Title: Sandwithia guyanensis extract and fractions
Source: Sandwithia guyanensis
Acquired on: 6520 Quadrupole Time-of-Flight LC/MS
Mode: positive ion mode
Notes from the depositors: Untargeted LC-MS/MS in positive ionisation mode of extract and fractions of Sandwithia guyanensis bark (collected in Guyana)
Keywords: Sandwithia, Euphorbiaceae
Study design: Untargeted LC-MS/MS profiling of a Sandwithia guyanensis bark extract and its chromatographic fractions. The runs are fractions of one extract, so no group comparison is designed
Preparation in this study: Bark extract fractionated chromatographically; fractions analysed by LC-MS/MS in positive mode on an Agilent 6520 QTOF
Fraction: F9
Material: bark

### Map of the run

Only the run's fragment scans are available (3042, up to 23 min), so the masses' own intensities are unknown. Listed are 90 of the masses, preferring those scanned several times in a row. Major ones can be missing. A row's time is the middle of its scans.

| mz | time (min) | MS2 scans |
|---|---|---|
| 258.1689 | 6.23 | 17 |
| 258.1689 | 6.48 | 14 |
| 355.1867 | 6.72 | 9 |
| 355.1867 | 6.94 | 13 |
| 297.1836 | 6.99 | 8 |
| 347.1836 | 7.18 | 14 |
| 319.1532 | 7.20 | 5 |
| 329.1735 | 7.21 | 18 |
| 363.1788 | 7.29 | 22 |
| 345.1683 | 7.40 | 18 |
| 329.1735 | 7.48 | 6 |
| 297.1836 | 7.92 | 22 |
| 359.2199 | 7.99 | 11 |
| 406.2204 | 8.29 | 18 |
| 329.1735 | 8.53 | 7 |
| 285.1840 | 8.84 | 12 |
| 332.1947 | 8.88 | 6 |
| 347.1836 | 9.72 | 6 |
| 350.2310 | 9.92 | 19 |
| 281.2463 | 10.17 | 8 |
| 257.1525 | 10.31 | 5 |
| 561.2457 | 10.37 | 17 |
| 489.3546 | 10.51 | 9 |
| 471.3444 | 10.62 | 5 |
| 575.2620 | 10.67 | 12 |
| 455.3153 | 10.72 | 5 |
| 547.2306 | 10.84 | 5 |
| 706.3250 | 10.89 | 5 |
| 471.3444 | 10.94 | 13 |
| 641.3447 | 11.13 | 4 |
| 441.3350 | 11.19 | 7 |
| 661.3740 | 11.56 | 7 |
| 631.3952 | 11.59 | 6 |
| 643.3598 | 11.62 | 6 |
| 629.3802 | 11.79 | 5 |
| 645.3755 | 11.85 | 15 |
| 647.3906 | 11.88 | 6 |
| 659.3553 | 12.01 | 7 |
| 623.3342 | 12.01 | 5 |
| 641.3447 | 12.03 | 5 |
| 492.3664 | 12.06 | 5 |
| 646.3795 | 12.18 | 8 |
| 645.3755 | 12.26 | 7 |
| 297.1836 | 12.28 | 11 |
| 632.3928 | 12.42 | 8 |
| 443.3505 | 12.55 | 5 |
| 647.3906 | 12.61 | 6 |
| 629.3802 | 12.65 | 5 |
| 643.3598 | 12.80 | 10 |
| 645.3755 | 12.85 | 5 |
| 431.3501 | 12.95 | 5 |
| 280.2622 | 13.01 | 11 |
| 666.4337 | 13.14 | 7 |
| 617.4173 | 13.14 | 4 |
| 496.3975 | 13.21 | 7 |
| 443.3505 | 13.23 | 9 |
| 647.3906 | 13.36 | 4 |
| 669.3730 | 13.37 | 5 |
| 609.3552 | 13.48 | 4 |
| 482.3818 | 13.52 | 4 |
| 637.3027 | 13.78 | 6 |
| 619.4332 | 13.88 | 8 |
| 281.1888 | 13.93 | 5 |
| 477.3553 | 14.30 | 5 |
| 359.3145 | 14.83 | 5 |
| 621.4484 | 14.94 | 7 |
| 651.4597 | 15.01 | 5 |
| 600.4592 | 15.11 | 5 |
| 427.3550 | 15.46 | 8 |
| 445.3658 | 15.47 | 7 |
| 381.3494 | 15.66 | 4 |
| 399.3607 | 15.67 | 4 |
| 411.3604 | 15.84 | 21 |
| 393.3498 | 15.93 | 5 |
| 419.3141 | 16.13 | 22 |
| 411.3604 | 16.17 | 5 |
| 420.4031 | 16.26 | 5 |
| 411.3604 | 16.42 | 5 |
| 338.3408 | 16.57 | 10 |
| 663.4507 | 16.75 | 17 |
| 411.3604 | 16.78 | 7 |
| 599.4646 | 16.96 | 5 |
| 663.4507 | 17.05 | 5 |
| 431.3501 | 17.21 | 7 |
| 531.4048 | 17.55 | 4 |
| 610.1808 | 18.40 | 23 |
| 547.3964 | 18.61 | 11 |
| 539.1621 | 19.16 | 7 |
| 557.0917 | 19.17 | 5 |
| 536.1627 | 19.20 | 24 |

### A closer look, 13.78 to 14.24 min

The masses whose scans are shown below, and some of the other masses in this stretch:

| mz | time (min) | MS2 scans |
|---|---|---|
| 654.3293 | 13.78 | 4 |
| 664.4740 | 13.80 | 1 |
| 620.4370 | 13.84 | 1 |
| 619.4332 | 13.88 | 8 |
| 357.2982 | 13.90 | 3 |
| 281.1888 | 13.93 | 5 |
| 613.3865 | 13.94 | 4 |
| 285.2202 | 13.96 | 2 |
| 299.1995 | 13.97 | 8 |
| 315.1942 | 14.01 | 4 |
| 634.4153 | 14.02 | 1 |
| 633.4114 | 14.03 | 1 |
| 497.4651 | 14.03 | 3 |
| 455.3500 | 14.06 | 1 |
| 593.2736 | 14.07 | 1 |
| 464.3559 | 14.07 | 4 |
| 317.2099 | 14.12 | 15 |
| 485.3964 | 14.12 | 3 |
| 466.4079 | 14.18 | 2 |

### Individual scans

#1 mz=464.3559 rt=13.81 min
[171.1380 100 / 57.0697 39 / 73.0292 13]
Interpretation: Best structure, with high confidence: Tetraethylene glycol di(2-ethylhexanoate), CCCCC(CC)C(=O)OCCOCCOCCOCCOC(=O)C(CC)CCCC (C24H46O7, [M+NH4]+). Likely class: Fatty Acyls.
Possible structures for C24H46O7 [M+NH4]+ (probability):
Tetraethylene glycol di(2-ethylhexanoate), CCCCC(CC)C(=O)OCCOCCOCCOCCOC(=O)C(CC)CCCC, p=0.91
not listed, p=0.09
Assigned peaks:
m/z 57.0697 C4H9+
m/z 73.0292 C3H5O2+
m/z 171.1380 C10H19O2+

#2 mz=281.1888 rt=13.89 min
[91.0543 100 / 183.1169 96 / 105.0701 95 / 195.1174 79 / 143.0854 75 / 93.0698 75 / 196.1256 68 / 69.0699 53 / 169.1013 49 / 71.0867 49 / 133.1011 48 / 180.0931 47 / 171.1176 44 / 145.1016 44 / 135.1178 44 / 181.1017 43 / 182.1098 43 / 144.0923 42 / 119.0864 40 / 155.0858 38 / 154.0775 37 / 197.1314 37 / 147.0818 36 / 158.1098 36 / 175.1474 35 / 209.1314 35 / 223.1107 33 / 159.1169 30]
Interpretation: Ion formula C20H25O+; adduct and structure open.
Assigned peaks:
m/z 69.0699 C5H9+
m/z 91.0543 C7H7+ (C13H18O lost)
m/z 93.0698 C7H9+ (C13H16O lost)
m/z 105.0701 C8H9+ (C12H16O lost)
m/z 119.0864 C9H11+ (C11H14O lost)
m/z 133.1011 C10H13+ (C10H12O lost)
m/z 135.1178 C10H15+ (C10H10O lost)
m/z 143.0854 C11H11+ (C9H14O lost)
m/z 145.1016 C11H13+ (C9H12O lost)
m/z 154.0775 C12H10+•
m/z 155.0858 C12H11+ (C8H14O lost)
m/z 158.1098 C12H14+•
m/z 159.1169 C12H15+ (C8H10O lost)
m/z 169.1013 C13H13+ (C7H12O lost)
m/z 171.1176 C13H15+ (C7H10O lost)
m/z 175.1474 C13H19+ (C7H6O lost)
m/z 180.0931 C14H12+•
m/z 181.1017 C14H13+ (C6H12O lost)
m/z 182.1098 C14H14+•
m/z 183.1169 C14H15+ (C6H10O lost)
m/z 195.1174 C15H15+ (C5H10O lost)
m/z 196.1256 C15H16+•

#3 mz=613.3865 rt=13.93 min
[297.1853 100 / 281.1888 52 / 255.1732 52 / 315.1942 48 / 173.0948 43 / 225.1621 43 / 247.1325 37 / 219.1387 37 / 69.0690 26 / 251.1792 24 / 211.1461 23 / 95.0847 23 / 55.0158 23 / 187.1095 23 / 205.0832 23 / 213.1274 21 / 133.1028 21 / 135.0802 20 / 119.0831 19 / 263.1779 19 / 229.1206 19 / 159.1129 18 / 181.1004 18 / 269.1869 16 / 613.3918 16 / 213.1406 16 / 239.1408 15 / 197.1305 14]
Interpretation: Ion formula probably C40H53O5+.

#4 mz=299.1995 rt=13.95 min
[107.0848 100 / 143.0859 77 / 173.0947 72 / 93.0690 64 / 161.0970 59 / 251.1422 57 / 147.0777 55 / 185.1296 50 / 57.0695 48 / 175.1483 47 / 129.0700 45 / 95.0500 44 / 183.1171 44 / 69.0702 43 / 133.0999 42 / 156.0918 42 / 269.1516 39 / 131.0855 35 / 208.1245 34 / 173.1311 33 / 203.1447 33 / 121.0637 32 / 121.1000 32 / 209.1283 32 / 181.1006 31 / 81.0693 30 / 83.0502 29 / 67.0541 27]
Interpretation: Ion formula C20H27O2+; adduct and structure open.
Assigned peaks:
m/z 57.0695 C4H9+
m/z 67.0541 C5H7+
m/z 69.0702 C5H9+
m/z 81.0693 C6H9+
m/z 83.0502 C5H7O+
m/z 93.0690 C7H9+
m/z 95.0500 C6H7O+
m/z 107.0848 C8H11+ (C12H16O2 lost)
m/z 129.0700 C10H9+ (C10H18O2 lost)
m/z 131.0855 C10H11+ (C10H16O2 lost)
m/z 143.0859 C11H11+ (C9H16O2 lost)
m/z 161.0970 C11H13O+ (C9H14O lost)
m/z 175.1483 C13H19+ (C7H8O2 lost)
m/z 181.1006 C14H13+ (C6H14O2 lost)
m/z 183.1171 C14H15+ (C6H12O2 lost)
m/z 208.1245 C16H16+•
m/z 251.1422 C18H19O+

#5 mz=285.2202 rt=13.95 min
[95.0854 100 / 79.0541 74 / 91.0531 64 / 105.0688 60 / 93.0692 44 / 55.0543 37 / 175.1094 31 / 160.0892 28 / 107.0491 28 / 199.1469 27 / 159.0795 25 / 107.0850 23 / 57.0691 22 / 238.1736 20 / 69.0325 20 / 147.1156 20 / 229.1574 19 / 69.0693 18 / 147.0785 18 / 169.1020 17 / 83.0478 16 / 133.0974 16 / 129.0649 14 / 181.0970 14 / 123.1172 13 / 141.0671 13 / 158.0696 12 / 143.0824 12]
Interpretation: Ion formula C20H29O+; adduct and structure open.
Assigned peaks:
m/z 55.0543 C4H7+
m/z 57.0691 C4H9+
m/z 69.0325 C4H5O+
m/z 69.0693 C5H9+
m/z 79.0541 C6H7+
m/z 93.0692 C7H9+ (C13H20O lost)
m/z 95.0854 C7H11+ (C13H18O lost)
m/z 107.0491 C7H7O+ (C13H22 lost)
m/z 107.0850 C8H11+ (C12H18O lost)
m/z 123.1172 C9H15+ (C11H14O lost)
m/z 160.0892 C11H12O+•
m/z 169.1020 C13H13+ (C7H16O lost)

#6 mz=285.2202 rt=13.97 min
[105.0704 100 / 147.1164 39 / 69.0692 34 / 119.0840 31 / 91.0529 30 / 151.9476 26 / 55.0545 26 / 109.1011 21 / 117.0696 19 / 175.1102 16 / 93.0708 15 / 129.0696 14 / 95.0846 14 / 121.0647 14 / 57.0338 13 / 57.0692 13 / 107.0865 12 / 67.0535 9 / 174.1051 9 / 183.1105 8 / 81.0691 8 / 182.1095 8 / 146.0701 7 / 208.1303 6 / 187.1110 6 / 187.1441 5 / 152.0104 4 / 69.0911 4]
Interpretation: Ion formula C20H29O+; adduct and structure open.
Assigned peaks:
m/z 55.0545 C4H7+
m/z 57.0338 C3H5O+
m/z 57.0692 C4H9+
m/z 67.0535 C5H7+
m/z 69.0692 C5H9+
m/z 81.0691 C6H9+
m/z 93.0708 C7H9+ (C13H20O lost)
m/z 95.0846 C7H11+ (C13H18O lost)
m/z 105.0704 C8H9+ (C12H20O lost)
m/z 107.0865 C8H11+ (C12H18O lost)
m/z 109.1011 C8H13+ (C12H16O lost)
m/z 117.0696 C9H9+ (C11H20O lost)
m/z 121.0647 C8H9O+ (C12H20 lost)
m/z 129.0696 C10H9+ (C10H20O lost)
m/z 147.1164 C11H15+ (C9H14O lost)
m/z 187.1110 C13H15O+ (C7H14 lost)

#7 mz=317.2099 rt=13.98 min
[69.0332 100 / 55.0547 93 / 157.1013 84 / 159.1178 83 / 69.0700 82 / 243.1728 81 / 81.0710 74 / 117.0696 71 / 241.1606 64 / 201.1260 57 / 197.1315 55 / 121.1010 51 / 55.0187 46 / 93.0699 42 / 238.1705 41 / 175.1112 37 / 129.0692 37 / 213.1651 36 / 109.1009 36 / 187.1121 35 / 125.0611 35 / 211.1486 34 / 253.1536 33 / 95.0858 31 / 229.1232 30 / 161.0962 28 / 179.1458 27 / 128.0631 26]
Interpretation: Ion formula C20H29O3+; adduct and structure open.
Possible structures (probability):
5,6-epoxyretinoate, CC(C=CC12OC1(C)CCCC2(C)C)=CC=CC(C)=CC(=O)O as [M+H]+, p=0.09
PGI2, CCCCCC(O)C=CC1C(O)CC2OC(=CCCCC(=O)O)CC21 as [M+H-2H2O]+, p=0.06
hydroxyretinoate, CC(C=CC1=C(C)C(O)CCC1(C)C)=CC=CC(C)=CC(=O)O as [M+H]+, p=0.03
not listed, p=0.82
Assigned peaks:
m/z 55.0187 C3H3O+
m/z 55.0547 C4H7+
m/z 69.0332 C4H5O+
m/z 69.0700 C5H9+
m/z 93.0699 C7H9+
m/z 95.0858 C7H11+
m/z 109.1009 C8H13+
m/z 117.0696 C9H9+
m/z 121.1010 C9H13+ (C11H16O3 lost)
m/z 128.0631 C10H8+•
m/z 129.0692 C10H9+ (C10H20O3 lost)
m/z 157.1013 C12H13+ (C8H16O3 lost)
m/z 159.1178 C12H15+ (C8H14O3 lost)
m/z 161.0962 C11H13O+ (C9H16O2 lost)
m/z 175.1112 C12H15O+ (C8H14O2 lost)
m/z 187.1121 C13H15O+ (C7H14O2 lost)
m/z 211.1486 C16H19+ (C4H10O3 lost)
m/z 229.1232 C15H17O2+ (C5H12O lost)

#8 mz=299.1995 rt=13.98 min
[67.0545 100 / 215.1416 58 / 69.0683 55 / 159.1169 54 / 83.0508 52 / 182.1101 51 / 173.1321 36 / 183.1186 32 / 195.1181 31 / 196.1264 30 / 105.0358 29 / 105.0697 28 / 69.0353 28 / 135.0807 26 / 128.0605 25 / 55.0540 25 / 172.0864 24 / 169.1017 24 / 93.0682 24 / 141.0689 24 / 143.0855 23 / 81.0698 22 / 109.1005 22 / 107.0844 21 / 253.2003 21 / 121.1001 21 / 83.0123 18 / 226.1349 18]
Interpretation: Ion formula C20H27O2+; adduct and structure open.
Possible structures (probability):
CC(C=CC=C(C)C=CC1=C(C)CCC(=O)C1(C)C)=CC=O as [M+H]+, p=0.13
5,6-epoxyretinoate, CC(C=CC12OC1(C)CCCC2(C)C)=CC=CC(C)=CC(=O)O as [M+H-H2O]+, p=0.13
4-oxoretinal, CC(C=CC=C(C)C=CC1=C(C)C(=O)CCC1(C)C)=CC=O as [M+H]+, p=0.10
not listed, p=0.64
Assigned peaks:
m/z 55.0540 C4H7+
m/z 67.0545 C5H7+
m/z 81.0698 C6H9+
m/z 83.0123 C4H3O2+
m/z 105.0697 C8H9+ (C12H18O2 lost)
m/z 109.1005 C8H13+ (C12H14O2 lost)
m/z 135.0807 C9H11O+ (C11H16O lost)
m/z 143.0855 C11H11+ (C9H16O2 lost)
m/z 159.1169 C12H15+ (C8H12O2 lost)
m/z 169.1017 C13H13+ (C7H14O2 lost)
m/z 173.1321 C13H17+ (C7H10O2 lost)
m/z 182.1101 C14H14+•
m/z 226.1349 C16H18O+•

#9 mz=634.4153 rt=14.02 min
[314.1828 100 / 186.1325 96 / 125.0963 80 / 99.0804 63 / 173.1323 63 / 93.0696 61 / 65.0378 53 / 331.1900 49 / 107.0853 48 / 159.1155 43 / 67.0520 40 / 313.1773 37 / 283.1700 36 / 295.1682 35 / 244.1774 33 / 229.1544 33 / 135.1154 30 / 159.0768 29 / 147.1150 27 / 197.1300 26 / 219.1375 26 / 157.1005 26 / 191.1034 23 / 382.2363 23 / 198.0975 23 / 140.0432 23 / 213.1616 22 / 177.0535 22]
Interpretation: Small ions: 173.1323 C13H17+, 159.0768 C6H11N2O3+, 125.0963 C8H13O+, 107.0853 C8H11+, 99.0804 C6H11O+, 93.0696 C7H9+.

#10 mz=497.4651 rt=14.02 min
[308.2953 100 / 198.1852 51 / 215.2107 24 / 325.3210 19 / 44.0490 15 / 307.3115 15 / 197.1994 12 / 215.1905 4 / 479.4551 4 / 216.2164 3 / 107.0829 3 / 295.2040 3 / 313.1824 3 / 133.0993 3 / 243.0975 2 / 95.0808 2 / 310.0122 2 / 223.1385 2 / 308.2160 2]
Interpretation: Likely formula C30H60N2O3 ([M+H]+, ion C30H61N2O3+). Likely class: Fatty Acyls.
Possible structures for C30H60N2O3 [M+H]+ (probability):
N-[2-(decanoylamino)ethyl]-12-hydroxyoctadecanamide, CCCCCCCCCC(=O)NCCNC(=O)CCCCCCCCCCC(O)CCCCCC, p=0.48
not listed, p=0.52
Assigned peaks:
m/z 44.0490 C2H6N+
m/z 198.1852 C12H24NO+
m/z 307.3115 C20H39N2+ (C10H22O3 lost)
m/z 308.2953 C20H38NO+ (C10H23NO2 lost)
m/z 325.3210 C20H41N2O+ (C10H20O2 lost)

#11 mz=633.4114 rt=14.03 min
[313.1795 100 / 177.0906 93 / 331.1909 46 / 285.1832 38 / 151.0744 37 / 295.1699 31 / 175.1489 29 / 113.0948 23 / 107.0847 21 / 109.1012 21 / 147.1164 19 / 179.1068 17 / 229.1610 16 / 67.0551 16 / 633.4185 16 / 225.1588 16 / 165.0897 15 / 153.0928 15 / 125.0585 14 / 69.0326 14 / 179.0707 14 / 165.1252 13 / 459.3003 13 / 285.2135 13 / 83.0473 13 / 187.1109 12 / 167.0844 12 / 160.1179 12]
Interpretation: Small ions: 147.1164 C11H15+, 109.1012 C8H13+.

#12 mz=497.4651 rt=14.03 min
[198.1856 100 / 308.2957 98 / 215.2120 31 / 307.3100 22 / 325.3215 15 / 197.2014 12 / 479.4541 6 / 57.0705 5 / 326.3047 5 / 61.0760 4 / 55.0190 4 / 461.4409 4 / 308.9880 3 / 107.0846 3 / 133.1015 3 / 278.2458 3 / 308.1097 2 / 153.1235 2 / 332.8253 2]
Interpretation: Likely formula C30H60N2O3 ([M+H]+, ion C30H61N2O3+). Likely class: Fatty Acyls.
Possible structures for C30H60N2O3 [M+H]+ (probability):
N-[2-(decanoylamino)ethyl]-12-hydroxyoctadecanamide, CCCCCCCCCC(=O)NCCNC(=O)CCCCCCCCCCC(O)CCCCCC, p=0.48
not listed, p=0.52
Assigned peaks:
m/z 57.0705 C4H9+
m/z 197.2014 C12H25N2+
m/z 198.1856 C12H24NO+
m/z 215.2120 C12H27N2O+
m/z 307.3100 C20H39N2+ (C10H22O3 lost)
m/z 308.2957 C20H38NO+ (C10H23NO2 lost)
m/z 325.3215 C20H41N2O+ (C10H20O2 lost)
m/z 326.3047 C20H40NO2+ (C10H21NO lost)

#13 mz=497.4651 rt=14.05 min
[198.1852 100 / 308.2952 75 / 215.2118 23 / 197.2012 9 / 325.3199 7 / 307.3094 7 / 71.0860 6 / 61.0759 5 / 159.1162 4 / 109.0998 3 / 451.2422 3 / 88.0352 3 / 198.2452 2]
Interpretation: Likely formula C30H60N2O3 ([M+H]+, ion C30H61N2O3+). Likely class: Fatty Acyls.
Possible structures for C30H60N2O3 [M+H]+ (probability):
N-[2-(decanoylamino)ethyl]-12-hydroxyoctadecanamide, CCCCCCCCCC(=O)NCCNC(=O)CCCCCCCCCCC(O)CCCCCC, p=0.48
not listed, p=0.52
Assigned peaks:
m/z 61.0759 C2H9N2+
m/z 71.0860 C5H11+
m/z 159.1162 C12H15+
m/z 197.2012 C12H25N2+
m/z 198.1852 C12H24NO+
m/z 215.2118 C12H27N2O+
m/z 308.2952 C20H38NO+ (C10H23NO2 lost)

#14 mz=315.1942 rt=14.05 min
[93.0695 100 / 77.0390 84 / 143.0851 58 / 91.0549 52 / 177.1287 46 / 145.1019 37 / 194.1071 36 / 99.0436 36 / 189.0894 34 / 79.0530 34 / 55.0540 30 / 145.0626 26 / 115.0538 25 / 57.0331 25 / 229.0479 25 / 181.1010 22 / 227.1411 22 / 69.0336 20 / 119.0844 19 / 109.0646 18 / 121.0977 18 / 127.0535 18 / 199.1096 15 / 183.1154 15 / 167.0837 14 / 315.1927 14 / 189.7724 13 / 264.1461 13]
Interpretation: Ion formula C20H27O3+; adduct and structure open.
Assigned peaks:
m/z 55.0540 C4H7+
m/z 57.0331 C3H5O+
m/z 69.0336 C4H5O+
m/z 77.0390 C6H5+
m/z 91.0549 C7H7+
m/z 93.0695 C7H9+
m/z 99.0436 C5H7O2+
m/z 109.0646 C7H9O+
m/z 115.0538 C9H7+
m/z 127.0535 C10H7+ (C10H20O3 lost)
m/z 143.0851 C11H11+ (C9H16O3 lost)
m/z 145.1019 C11H13+ (C9H14O3 lost)
m/z 181.1010 C14H13+ (C6H14O3 lost)
m/z 315.1927 precursor

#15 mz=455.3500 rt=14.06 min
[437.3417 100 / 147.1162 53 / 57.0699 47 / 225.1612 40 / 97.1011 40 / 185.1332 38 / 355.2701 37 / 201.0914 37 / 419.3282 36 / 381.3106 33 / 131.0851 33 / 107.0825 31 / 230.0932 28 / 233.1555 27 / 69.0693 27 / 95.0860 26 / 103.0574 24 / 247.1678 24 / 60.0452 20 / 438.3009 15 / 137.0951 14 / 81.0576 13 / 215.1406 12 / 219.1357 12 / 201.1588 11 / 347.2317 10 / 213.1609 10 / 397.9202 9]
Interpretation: Ion formula C30H47O3+; adduct and structure open.
Assigned peaks:
m/z 57.0699 C4H9+
m/z 69.0693 C5H9+
m/z 95.0860 C7H11+
m/z 97.1011 C7H13+
m/z 131.0851 C10H11+
m/z 147.1162 C11H15+
m/z 185.1332 C14H17+
m/z 201.0914 C13H13O2+
m/z 230.0932 C14H14O3+•
m/z 437.3417 C30H45O2+ (H2O lost)

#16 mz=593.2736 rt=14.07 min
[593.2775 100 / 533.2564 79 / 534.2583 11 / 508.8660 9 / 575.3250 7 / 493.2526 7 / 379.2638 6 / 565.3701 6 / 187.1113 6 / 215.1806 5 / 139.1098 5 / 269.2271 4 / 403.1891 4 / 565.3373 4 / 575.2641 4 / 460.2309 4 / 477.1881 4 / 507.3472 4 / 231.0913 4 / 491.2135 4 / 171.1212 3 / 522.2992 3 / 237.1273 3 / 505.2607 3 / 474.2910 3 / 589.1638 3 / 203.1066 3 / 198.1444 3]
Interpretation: Ion formula probably C35H37N4O5+.

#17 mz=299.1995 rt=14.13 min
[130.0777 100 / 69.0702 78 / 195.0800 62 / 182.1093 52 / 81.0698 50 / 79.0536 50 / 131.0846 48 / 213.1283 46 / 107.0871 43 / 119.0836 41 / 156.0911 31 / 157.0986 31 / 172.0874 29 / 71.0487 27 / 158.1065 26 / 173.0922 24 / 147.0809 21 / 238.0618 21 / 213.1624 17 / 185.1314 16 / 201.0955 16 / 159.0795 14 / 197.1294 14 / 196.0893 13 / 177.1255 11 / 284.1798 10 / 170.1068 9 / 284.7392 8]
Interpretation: Ion formula C20H27O2+; adduct and structure open.
Assigned peaks:
m/z 69.0702 C5H9+
m/z 71.0487 C4H7O+
m/z 79.0536 C6H7+
m/z 81.0698 C6H9+
m/z 130.0777 C10H10+•
m/z 131.0846 C10H11+ (C10H16O2 lost)
m/z 147.0809 C10H11O+ (C10H16O lost)
m/z 172.0874 C12H12O+•
m/z 182.1093 C14H14+•
m/z 196.0893 C14H12O+•
m/z 213.1283 C15H17O+ (C5H10O lost)

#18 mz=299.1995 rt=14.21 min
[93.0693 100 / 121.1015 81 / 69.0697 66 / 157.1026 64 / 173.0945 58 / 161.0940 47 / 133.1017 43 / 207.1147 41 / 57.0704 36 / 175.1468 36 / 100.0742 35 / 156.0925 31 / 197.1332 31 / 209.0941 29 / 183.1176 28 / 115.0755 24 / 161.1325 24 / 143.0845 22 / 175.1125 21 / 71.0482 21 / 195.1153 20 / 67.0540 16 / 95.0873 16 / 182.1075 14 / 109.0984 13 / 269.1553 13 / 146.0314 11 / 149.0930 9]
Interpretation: Ion formula C20H27O2+; adduct and structure open. Likely class: Prenol lipids.
Possible structures (probability):
hydroxyretinoate, CC(C=CC1=C(C)C(O)CCC1(C)C)=CC=CC(C)=CC(=O)O as [M+H-H2O]+, p=0.09
CC(C=CC=C(C)C=CC1=C(C)CCC(=O)C1(C)C)=CC=O as [M+H]+, p=0.06
CC1CC(=O)C=C2C=CC3C4CCC(=O)C4(C)CCC3C21C as [M+H]+, p=0.03
not listed, p=0.82
Assigned peaks:
m/z 57.0704 C4H9+
m/z 67.0540 C5H7+
m/z 69.0697 C5H9+
m/z 71.0482 C4H7O+
m/z 93.0693 C7H9+
m/z 115.0755 C6H11O2+ (C14H16 lost)
m/z 121.1015 C9H13+ (C11H14O2 lost)
m/z 133.1017 C10H13+ (C10H14O2 lost)
m/z 156.0925 C12H12+•
m/z 161.1325 C12H17+ (C8H10O2 lost)
m/z 175.1125 C12H15O+ (C8H12O lost)
m/z 183.1176 C14H15+ (C6H12O2 lost)
m/z 197.1332 C15H17+ (C5H10O2 lost)

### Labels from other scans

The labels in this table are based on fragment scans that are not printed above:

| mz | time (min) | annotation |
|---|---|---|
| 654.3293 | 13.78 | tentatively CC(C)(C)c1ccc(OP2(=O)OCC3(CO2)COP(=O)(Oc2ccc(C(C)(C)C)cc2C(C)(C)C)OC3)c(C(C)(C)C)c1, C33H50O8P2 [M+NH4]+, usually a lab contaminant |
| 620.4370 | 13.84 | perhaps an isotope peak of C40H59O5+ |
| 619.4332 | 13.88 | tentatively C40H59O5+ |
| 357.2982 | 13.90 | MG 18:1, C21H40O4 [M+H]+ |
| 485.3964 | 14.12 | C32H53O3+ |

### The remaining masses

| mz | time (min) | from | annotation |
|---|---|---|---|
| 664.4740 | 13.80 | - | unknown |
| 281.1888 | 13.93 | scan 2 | C20H25O+ |
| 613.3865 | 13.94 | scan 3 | tentatively C40H53O5+ |
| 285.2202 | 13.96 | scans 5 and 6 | C20H29O+ |
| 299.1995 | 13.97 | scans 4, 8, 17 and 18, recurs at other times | C20H27O2+ (perhaps background, or a peak's tail) |
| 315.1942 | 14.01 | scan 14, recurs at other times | C20H27O3+ (perhaps background, or a peak's tail) |
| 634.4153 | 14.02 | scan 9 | unknown |
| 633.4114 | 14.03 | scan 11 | unknown |
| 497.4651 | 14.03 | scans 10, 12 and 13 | probably C30H60N2O3 [M+H]+ |
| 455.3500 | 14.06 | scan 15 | C30H47O3+ |
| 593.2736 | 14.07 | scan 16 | tentatively C35H37N4O5+ |
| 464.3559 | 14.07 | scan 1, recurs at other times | Tetraethylene glycol di(2-ethylhexanoate), C24H46O7 [M+NH4]+, usually a lab contaminant (perhaps background, or a peak's tail) |
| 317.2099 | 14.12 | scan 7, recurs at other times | C20H29O3+ (perhaps background, or a peak's tail) |
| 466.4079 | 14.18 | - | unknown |